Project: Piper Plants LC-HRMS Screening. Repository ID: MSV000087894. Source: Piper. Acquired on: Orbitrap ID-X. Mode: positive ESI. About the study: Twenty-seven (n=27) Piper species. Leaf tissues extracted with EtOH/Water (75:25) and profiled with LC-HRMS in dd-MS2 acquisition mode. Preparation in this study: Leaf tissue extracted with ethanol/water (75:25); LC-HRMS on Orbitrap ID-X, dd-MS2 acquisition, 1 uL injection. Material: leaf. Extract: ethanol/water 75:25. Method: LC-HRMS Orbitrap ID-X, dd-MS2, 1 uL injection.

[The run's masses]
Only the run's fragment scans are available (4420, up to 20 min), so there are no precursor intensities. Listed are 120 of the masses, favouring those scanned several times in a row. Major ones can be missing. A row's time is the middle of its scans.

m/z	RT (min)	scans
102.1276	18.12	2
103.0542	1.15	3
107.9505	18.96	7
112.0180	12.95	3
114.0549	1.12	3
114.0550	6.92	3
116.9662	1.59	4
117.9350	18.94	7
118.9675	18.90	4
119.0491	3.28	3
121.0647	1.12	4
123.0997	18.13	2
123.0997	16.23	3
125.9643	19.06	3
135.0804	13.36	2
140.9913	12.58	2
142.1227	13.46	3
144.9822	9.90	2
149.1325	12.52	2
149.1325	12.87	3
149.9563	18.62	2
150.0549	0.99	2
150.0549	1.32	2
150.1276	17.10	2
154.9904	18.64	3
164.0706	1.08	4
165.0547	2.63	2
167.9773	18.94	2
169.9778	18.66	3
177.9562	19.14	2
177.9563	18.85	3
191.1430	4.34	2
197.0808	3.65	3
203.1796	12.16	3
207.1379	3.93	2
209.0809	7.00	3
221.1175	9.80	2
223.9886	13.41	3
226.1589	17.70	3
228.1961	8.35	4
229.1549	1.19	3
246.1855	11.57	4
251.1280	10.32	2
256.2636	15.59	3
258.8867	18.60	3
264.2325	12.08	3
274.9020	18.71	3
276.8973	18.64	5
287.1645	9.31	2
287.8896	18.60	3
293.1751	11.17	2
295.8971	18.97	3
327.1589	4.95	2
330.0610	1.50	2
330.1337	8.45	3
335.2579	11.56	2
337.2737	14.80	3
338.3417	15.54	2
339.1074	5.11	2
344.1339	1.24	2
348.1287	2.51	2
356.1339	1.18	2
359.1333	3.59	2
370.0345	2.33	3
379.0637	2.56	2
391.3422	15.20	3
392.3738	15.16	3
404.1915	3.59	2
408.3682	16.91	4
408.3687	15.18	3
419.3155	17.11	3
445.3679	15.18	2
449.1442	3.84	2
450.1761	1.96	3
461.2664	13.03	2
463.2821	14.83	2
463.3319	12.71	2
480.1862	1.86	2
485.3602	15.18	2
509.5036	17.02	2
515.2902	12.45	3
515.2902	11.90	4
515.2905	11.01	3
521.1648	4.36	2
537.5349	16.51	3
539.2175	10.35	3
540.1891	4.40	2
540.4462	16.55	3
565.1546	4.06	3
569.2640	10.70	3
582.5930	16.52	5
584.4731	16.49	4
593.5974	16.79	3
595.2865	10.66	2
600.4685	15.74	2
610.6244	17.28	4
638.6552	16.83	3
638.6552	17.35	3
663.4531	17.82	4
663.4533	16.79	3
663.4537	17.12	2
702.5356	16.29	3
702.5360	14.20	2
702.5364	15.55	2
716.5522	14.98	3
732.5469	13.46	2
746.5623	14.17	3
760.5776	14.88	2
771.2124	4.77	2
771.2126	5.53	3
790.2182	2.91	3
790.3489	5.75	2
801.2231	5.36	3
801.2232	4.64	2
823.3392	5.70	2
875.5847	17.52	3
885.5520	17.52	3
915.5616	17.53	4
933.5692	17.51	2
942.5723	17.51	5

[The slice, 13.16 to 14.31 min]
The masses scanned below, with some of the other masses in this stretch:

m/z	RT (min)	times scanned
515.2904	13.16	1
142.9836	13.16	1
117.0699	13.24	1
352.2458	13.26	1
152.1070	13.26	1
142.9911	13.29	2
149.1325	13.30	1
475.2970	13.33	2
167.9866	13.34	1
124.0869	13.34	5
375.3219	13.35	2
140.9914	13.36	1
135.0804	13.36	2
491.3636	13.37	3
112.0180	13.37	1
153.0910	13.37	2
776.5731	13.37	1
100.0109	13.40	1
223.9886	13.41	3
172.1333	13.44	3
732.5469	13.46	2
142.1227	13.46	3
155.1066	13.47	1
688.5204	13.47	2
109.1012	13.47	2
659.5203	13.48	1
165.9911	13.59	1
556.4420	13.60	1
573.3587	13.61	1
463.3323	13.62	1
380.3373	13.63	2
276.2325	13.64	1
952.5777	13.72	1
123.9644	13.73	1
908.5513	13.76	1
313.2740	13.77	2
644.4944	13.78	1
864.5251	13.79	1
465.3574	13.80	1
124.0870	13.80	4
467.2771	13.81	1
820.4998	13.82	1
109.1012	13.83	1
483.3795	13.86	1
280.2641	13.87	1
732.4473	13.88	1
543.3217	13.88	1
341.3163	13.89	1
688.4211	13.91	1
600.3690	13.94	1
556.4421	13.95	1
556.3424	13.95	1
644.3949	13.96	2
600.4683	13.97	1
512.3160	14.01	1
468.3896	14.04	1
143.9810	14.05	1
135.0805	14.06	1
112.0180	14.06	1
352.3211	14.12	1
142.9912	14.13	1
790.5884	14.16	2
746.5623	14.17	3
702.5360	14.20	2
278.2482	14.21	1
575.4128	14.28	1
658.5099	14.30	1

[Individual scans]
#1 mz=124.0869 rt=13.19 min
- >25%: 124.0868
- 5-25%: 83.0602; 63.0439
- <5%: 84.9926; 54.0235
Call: Ion formula C6H10N3+; adduct and structure open.
Peak formulas, by exact mass: 83.0602 C4H7N2+; 124.0868 C6H10N3+ precursor

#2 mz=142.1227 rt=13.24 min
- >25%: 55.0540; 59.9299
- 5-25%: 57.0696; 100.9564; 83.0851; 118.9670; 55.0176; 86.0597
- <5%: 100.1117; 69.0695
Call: Ion formula C8H16NO+; adduct and structure open.
Peak formulas, by exact mass: 55.0176 C3H3O+; 55.0540 C4H7+; 57.0696 C4H9+; 69.0695 C5H9+; 83.0851 C6H11+; 86.0597 C4H8NO+; 100.1117 C6H14N+

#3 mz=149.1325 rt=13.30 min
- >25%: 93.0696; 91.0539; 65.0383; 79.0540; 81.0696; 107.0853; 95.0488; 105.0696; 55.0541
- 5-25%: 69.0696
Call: Ion formula C11H17+; adduct and structure open.
Peak formulas, by exact mass: 55.0541 C4H7+; 65.0383 C5H5+; 69.0696 C5H9+; 79.0540 C6H7+; 81.0696 C6H9+; 91.0539 C7H7+; 93.0696 C7H9+; 105.0696 C8H9+; 107.0853 C8H11+

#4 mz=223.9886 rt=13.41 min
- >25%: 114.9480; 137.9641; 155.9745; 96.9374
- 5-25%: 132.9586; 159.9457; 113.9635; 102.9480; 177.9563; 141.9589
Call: Reads as inorganic or metal-containing ion.

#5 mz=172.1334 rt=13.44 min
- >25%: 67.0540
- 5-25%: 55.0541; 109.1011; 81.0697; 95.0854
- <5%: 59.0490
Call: Ion formula C9H18NO2+; adduct and structure open.
Peak formulas, by exact mass: 55.0541 C4H7+; 59.0490 C3H7O+; 67.0540 C5H7+; 81.0697 C6H9+; 95.0854 C7H11+; 109.1011 C8H13+

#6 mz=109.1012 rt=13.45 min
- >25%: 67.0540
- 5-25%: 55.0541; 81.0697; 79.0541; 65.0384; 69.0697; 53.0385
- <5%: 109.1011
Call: Ion formula C8H13+; adduct and structure open.
Peak formulas, by exact mass: 53.0385 C4H5+; 55.0541 C4H7+; 65.0384 C5H5+; 67.0540 C5H7+; 69.0697 C5H9+; 79.0541 C6H7+; 81.0697 C6H9+; 109.1011 C8H13+ precursor

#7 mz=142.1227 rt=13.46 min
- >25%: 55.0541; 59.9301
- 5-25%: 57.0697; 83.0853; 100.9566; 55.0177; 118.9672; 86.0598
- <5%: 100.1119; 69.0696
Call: Ion formula C8H16NO+; adduct and structure open. This scan alone may not settle the call.
Peak formulas, by exact mass: 55.0177 C3H3O+; 55.0541 C4H7+; 57.0697 C4H9+; 69.0696 C5H9+; 83.0853 C6H11+; 86.0598 C4H8NO+; 100.1119 C6H14N+

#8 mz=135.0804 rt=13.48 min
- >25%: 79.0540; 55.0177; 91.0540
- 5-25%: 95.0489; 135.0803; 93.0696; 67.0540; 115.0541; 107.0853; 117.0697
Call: Ion formula C9H11O+; adduct and structure open.
Peak formulas, by exact mass: 55.0177 C3H3O+; 67.0540 C5H7+; 79.0540 C6H7+; 91.0540 C7H7+; 93.0696 C7H9+; 95.0489 C6H7O+; 107.0853 C8H11+; 117.0697 C9H9+; 135.0803 C9H11O+ precursor

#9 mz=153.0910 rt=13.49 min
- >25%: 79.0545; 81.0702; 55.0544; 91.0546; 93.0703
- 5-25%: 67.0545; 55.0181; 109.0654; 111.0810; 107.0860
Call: Ion C9H13O2+, likely [M+H]+ of C9H12O2; structure open.
Peak formulas, by exact mass: 55.0181 C3H3O+; 55.0544 C4H7+; 67.0545 C5H7+; 79.0545 C6H7+; 81.0702 C6H9+; 91.0546 C7H7+; 93.0703 C7H9+; 107.0860 C8H11+; 109.0654 C7H9O+; 111.0810 C7H11O+

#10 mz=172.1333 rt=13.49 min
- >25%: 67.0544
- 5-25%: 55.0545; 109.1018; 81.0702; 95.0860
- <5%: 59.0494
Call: Ion formula C9H18NO2+; adduct and structure open.
Peak formulas, by exact mass: 55.0545 C4H7+; 59.0494 C3H7O+; 67.0544 C5H7+; 81.0702 C6H9+; 95.0860 C7H11+; 109.1018 C8H13+

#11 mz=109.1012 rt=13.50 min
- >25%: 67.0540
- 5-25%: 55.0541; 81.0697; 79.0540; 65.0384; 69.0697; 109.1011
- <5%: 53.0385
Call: Ion formula C8H13+; adduct and structure open.
Peak formulas, by exact mass: 53.0385 C4H5+; 55.0541 C4H7+; 65.0384 C5H5+; 67.0540 C5H7+; 69.0697 C5H9+; 79.0540 C6H7+; 81.0697 C6H9+; 109.1011 C8H13+ precursor

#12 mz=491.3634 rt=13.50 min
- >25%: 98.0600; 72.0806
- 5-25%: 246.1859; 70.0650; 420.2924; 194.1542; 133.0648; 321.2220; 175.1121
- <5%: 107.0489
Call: Tentative composition C32H47N2O2+.
Peak formulas, by exact mass: 70.0650 C4H8N+; 72.0806 C4H10N+; 98.0600 C5H8NO+; 107.0489 C7H7O+; 133.0648 C9H9O+; 175.1121 C12H15O+; 194.1542 C12H20NO+; 321.2220 C23H29O+

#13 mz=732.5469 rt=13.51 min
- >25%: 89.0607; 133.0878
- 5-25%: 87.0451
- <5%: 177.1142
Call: Ion formula C36H78NO13+; adduct and structure open. This scan alone may not settle the call.

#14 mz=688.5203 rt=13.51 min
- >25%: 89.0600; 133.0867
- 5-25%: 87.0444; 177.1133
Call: Ion C34H74NO12+, likely [M+NH4]+ of C34H70O12; structure open. Class: Organooxygen compounds.
Candidates for C34H70O12 [M+NH4]+, with the chance of each: CCCCCCCCCCCCOCCOCCOCCOCCOCCOCCOCCOCCOCCOCCOCCO, p=0.32; CCCCCCCCCCC(C)OCCOCCOCCOCCOCCOCCOCCOCCOCCOCCOCCO (in silico), p=0.04; something else, p=0.64
Peak formulas, by exact mass: 87.0444 C4H7O2+; 89.0600 C4H9O2+; 133.0867 C6H13O3+

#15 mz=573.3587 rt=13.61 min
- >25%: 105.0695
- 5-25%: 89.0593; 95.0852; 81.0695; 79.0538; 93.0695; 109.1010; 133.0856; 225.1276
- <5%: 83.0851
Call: Fragments with one fitting formula: 133.0856 C6H13O3+, 109.1010 C8H13+, 105.0695 C8H9+, 95.0852 C7H11+, 93.0695 C7H9+, 89.0593 C4H9O2+, 81.0695 C6H9+, 79.0538 C6H7+. Commonly read as 89.0593 (polyethylene glycol unit), though other structures fit. Tentative formulas, best first: C37H49O5+, score 0.44.

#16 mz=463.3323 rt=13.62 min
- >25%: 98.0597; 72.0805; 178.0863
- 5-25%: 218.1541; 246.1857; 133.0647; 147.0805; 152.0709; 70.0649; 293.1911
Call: Tentative formulas, best first: C30H43N2O2+, score 0.58. Under C30H43N2O2+: fragment formulas: 246.1857 C16H24NO+, 218.1541 C14H20NO+, 178.0863 C10H12NO2+, 152.0709 C8H10NO2+, 147.0805 C10H11O+, 133.0647 C9H9O+, 98.0597 C5H8NO+, 72.0805 C4H10N+, 70.0649 C4H8N+.

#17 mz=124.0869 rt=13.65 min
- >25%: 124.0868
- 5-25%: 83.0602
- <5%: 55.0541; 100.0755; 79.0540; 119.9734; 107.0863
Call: Ion formula C6H10N3+; adduct and structure open.
Peak formulas, by exact mass: 55.0541 C4H7+; 83.0602 C4H7N2+; 124.0868 C6H10N3+ precursor

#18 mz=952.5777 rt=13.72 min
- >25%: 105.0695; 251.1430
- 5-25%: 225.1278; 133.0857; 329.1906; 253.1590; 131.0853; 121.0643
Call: Fragments with one fitting formula: 133.0857 C6H13O3+, 131.0853 C10H11+, 121.0643 C8H9O+, 105.0695 C8H9+.

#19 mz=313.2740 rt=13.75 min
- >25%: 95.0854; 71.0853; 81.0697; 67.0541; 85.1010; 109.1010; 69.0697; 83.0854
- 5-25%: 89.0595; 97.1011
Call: Ion formula C19H37O3+; adduct and structure open.
Peak formulas, by exact mass: 67.0541 C5H7+; 69.0697 C5H9+; 71.0853 C5H11+; 81.0697 C6H9+; 83.0854 C6H11+; 85.1010 C6H13+; 95.0854 C7H11+; 97.1011 C7H13+; 109.1010 C8H13+

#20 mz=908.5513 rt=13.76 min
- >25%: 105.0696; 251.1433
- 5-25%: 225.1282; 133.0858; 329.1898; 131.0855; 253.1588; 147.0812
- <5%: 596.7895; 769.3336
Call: Fragments with one fitting formula: 133.0858 C6H13O3+, 131.0855 C10H11+, 105.0696 C8H9+. Commonly read as 133.0858 (polyethylene glycol unit), though other structures fit.

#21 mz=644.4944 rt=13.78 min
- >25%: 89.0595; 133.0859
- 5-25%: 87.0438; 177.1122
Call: Ion C32H70NO11+, likely [M+NH4]+ of C32H66O11; structure open. Class: Organooxygen compounds.
Candidates for C32H66O11 [M+NH4]+, with the chance of each: CCCCCCCCCCCCOCCOCCOCCOCCOCCOCCOCCOCCOCCOCCO, p=0.20; CC(C)CC(C)CC(CC(C)C)OCCOCCOCCOCCOCCOCCOCCOCCOCCOCCO, p=0.06; CCCCCCCCCCC(C)OCCOCCOCCOCCOCCOCCOCCOCCOCCOCCO (in silico), p=0.04; something else, p=0.70
Peak formulas, by exact mass: 87.0438 C4H7O2+; 89.0595 C4H9O2+; 133.0859 C6H13O3+; 177.1122 C8H17O4+

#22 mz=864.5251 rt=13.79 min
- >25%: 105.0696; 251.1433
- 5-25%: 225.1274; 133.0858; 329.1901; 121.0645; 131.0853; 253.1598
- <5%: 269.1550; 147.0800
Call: Fragments with one fitting formula: 133.0858 C6H13O3+, 131.0853 C10H11+, 121.0645 C8H9O+, 105.0696 C8H9+. Commonly read as 133.0858 (polyethylene glycol unit), though other structures fit.

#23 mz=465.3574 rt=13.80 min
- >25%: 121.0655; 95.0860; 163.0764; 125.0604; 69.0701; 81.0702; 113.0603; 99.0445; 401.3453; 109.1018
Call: Tentative composition C28H49O5+.
Peak formulas, by exact mass: 69.0701 C5H9+; 81.0702 C6H9+; 95.0860 C7H11+; 99.0445 C5H7O2+; 109.1018 C8H13+; 113.0603 C6H9O2+; 121.0655 C8H9O+; 125.0604 C7H9O2+

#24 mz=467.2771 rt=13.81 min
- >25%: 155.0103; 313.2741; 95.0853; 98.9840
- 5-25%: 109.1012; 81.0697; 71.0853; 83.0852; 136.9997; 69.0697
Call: Tentative composition C22H44O8P+.
Peak formulas, by exact mass: 69.0697 C5H9+; 71.0853 C5H11+; 81.0697 C6H9+; 83.0852 C6H11+; 95.0853 C7H11+; 98.9840 H4O4P+; 109.1012 C8H13+; 136.9997 C3H6O4P+; 155.0103 C3H8O5P+; 313.2741 C19H37O3+

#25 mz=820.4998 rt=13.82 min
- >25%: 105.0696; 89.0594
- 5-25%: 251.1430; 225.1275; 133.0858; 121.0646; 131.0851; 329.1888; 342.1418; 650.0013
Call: Fragments with one fitting formula: 133.0858 C6H13O3+, 131.0851 C10H11+, 121.0646 C8H9O+, 105.0696 C8H9+, 89.0594 C4H9O2+. Commonly read as 133.0858 (polyethylene glycol unit), 89.0594 (polyethylene glycol unit), though other structures fit.

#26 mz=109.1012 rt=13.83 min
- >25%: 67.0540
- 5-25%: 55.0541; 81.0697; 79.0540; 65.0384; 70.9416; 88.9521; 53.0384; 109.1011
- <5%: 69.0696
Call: Ion formula C8H13+; adduct and structure open. May be an in-source fragment.
Peak formulas, by exact mass: 53.0384 C4H5+; 55.0541 C4H7+; 65.0384 C5H5+; 67.0540 C5H7+; 69.0696 C5H9+; 79.0540 C6H7+; 81.0697 C6H9+; 109.1011 C8H13+ precursor

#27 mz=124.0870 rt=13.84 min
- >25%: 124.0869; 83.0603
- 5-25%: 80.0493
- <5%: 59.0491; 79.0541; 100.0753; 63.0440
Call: Ion formula C6H10N3+; adduct and structure open.
Peak formulas, by exact mass: 80.0493 C5H6N+; 83.0603 C4H7N2+; 124.0869 C6H10N3+ precursor

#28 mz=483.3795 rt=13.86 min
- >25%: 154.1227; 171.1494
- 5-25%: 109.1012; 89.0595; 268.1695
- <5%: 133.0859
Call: Tentative formulas, best first: C27H51N2O5+, score 0.90. Under C27H51N2O5+: fragment formulas: 171.1494 C9H19N2O+, 154.1227 C9H16NO+, 109.1012 C8H13+.

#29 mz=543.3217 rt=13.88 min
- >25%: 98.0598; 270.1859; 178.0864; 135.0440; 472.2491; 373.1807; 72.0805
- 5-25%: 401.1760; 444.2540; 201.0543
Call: Fragments with one fitting formula: 98.0598 C5H8NO+, 72.0805 C4H10N+.

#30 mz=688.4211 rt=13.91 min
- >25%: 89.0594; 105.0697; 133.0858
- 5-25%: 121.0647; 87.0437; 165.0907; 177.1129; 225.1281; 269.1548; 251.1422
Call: Fragments with one fitting formula: 133.0858 C6H13O3+, 121.0647 C8H9O+, 105.0697 C8H9+, 89.0594 C4H9O2+, 87.0437 C4H7O2+. Commonly read as 133.0858 (polyethylene glycol unit), 89.0594 (polyethylene glycol unit), though other structures fit.

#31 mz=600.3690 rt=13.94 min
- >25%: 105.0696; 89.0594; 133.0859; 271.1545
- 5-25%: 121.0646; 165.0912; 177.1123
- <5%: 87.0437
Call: Fragments with one fitting formula: 165.0912 C10H13O2+, 133.0859 C6H13O3+, 121.0646 C8H9O+, 105.0696 C8H9+, 89.0594 C4H9O2+. Commonly read as 133.0859 (polyethylene glycol unit), 89.0594 (polyethylene glycol unit), though other structures fit.

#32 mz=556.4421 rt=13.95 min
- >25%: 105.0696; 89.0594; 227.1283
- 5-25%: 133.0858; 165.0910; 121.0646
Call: Likely Octaethylene glycol monododecyl ether, CCCCCCCCCCCCOCCOCCOCCOCCOCCOCCOCCOCCO or a close isomer (C28H58O9, [M+NH4]+).
Peak formulas, by exact mass: 89.0594 C4H9O2+; 105.0696 C8H9+; 121.0646 C8H9O+; 133.0858 C6H13O3+; 165.0910 C10H13O2+; 227.1283 C12H19O4+

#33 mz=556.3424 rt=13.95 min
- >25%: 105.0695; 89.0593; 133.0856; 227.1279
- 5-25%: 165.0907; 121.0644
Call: Fragments with one fitting formula: 133.0856 C6H13O3+, 121.0644 C8H9O+, 105.0695 C8H9+, 89.0593 C4H9O2+. Commonly read as 133.0856 (polyethylene glycol unit), 89.0593 (polyethylene glycol unit), though other structures fit.

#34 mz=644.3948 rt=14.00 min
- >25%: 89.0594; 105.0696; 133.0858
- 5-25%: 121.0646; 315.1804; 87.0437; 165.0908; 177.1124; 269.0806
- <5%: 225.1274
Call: Fragments with one fitting formula: 133.0858 C6H13O3+, 121.0646 C8H9O+, 105.0696 C8H9+, 89.0594 C4H9O2+, 87.0437 C4H7O2+. Commonly read as 133.0858 (polyethylene glycol unit), 89.0594 (polyethylene glycol unit), though other structures fit.

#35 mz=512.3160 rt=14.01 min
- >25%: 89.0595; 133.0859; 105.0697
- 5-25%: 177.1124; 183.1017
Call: Fragments with one fitting formula: 133.0859 C6H13O3+, 105.0697 C8H9+, 89.0595 C4H9O2+. Commonly read as 133.0859 (polyethylene glycol unit), 89.0595 (polyethylene glycol unit), though other structures fit.

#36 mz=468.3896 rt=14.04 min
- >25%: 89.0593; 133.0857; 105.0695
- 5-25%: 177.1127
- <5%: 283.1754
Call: Ion C24H54NO7+, likely [M+NH4]+ of C24H50O7; structure open.
Candidates for C24H50O7 [M+NH4]+, with the chance of each: Hexaethylene glycol monododecyl ether, CCCCCCCCCCCCOCCOCCOCCOCCOCCOCCO, p=0.09; CCCCCCCCCCC(C)OCCOCCOCCOCCOCCOCCO (in silico), p=0.05; CCCCCCCC(CCCC)OCCOCCOCCOCCOCCOCCO, p=0.04; something else, p=0.82
Peak formulas, by exact mass: 105.0695 C8H9+; 283.1754 C12H27O7+

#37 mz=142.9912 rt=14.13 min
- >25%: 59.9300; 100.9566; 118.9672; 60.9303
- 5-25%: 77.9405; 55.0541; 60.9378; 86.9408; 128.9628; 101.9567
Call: Reads as inorganic or metal-containing ion.

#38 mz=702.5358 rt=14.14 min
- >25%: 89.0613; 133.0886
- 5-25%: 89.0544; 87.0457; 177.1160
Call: Tentative composition C35H76NO12+. Much of the strong signal is not assigned to this ion.

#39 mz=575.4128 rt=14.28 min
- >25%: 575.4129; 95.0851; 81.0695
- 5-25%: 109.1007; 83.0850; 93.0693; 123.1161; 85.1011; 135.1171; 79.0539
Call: Ion C29H60NaO9+, likely [M+Na]+ of C29H60O9; structure open. This ion alone may not settle the call.
Peak formulas, by exact mass: 79.0539 C6H7+; 81.0695 C6H9+; 83.0850 C6H11+; 85.1011 C6H13+; 93.0693 C7H9+; 95.0851 C7H11+; 109.1007 C8H13+; 123.1161 C9H15+; 135.1171 C10H15+; 575.4129 C29H60NaO9+ precursor

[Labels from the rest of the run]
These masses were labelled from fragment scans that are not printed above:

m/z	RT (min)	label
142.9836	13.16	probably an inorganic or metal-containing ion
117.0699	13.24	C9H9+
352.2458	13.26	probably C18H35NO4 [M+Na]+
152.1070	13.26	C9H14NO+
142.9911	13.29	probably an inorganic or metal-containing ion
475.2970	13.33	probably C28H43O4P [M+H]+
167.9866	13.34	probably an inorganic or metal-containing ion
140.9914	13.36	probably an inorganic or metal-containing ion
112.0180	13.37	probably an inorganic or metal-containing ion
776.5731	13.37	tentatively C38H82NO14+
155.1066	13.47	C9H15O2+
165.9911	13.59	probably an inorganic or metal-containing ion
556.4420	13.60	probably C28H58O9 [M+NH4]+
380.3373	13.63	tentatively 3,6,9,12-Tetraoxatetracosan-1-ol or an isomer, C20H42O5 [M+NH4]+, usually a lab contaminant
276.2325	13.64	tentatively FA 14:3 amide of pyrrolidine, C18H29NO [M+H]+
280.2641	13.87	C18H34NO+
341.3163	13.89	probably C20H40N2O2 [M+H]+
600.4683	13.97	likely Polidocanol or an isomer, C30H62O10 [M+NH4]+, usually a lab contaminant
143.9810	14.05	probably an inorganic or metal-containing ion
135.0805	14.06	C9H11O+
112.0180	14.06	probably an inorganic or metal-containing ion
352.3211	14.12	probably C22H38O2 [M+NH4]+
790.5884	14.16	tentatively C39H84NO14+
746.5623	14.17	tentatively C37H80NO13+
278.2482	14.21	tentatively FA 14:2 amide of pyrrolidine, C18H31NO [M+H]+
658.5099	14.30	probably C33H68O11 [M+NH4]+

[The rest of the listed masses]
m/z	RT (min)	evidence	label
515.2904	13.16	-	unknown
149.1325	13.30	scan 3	C11H17+
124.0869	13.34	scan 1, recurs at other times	C6H10N3+ (perhaps background, or a peak's tail)
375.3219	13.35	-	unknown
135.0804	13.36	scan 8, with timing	probably [M+H-H2O]+ of the molecule that gives 153.0910 (C9H12O2)
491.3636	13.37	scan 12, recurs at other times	tentatively C32H47N2O2+ (perhaps background, or a peak's tail)
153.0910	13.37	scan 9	probably C9H12O2 [M+H]+
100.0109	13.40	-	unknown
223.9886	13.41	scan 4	probably an inorganic or metal-containing ion
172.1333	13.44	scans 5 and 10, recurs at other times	C9H18NO2+ (perhaps background, or a peak's tail)
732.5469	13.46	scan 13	probably C36H78NO13+
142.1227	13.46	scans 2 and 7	C8H16NO+
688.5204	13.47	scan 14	probably C34H70O12 [M+NH4]+
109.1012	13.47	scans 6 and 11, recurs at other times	C8H13+ (perhaps background, or a peak's tail)
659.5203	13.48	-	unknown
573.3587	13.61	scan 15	unknown
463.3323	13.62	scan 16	unknown
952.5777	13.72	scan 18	unknown
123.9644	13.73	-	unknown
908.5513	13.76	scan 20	unknown
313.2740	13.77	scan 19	C19H37O3+
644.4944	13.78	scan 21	probably C32H66O11 [M+NH4]+
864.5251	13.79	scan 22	unknown
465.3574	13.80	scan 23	tentatively C28H49O5+
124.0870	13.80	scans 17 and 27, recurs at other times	C6H10N3+ (perhaps background, or a peak's tail)
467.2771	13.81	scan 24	tentatively C22H44O8P+
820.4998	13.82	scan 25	unknown
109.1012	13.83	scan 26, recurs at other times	C8H13+ (perhaps background, or a peak's tail)
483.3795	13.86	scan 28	unknown
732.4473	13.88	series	probably an ethoxylated polymer, in a series with steps of C2H4O
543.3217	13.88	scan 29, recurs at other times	unknown (perhaps background, or a peak's tail)
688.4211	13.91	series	probably an ethoxylated polymer, in a series with steps of C2H4O
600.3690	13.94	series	probably an ethoxylated polymer, in a series with steps of C2H4O
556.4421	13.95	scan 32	likely Octaethylene glycol monododecyl ether or an isomer, C28H58O9 [M+NH4]+, usually a lab contaminant
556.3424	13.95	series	probably an ethoxylated polymer, in a series with steps of C2H4O
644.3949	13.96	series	probably an ethoxylated polymer, in a series with steps of C2H4O
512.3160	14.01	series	probably an ethoxylated polymer, in a series with steps of C2H4O
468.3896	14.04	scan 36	probably C24H50O7 [M+NH4]+
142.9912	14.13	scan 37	probably an inorganic or metal-containing ion
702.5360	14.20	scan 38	tentatively C35H76NO12+ (the spectrum may be mixed)
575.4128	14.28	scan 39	probably C29H60O9 [M+Na]+

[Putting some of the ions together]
- At 13.37 min, 2 masses probably come from one molecule, C9H12O2: 153.0910 [M+H]+ and 135.0804 [M+H-H2O]+.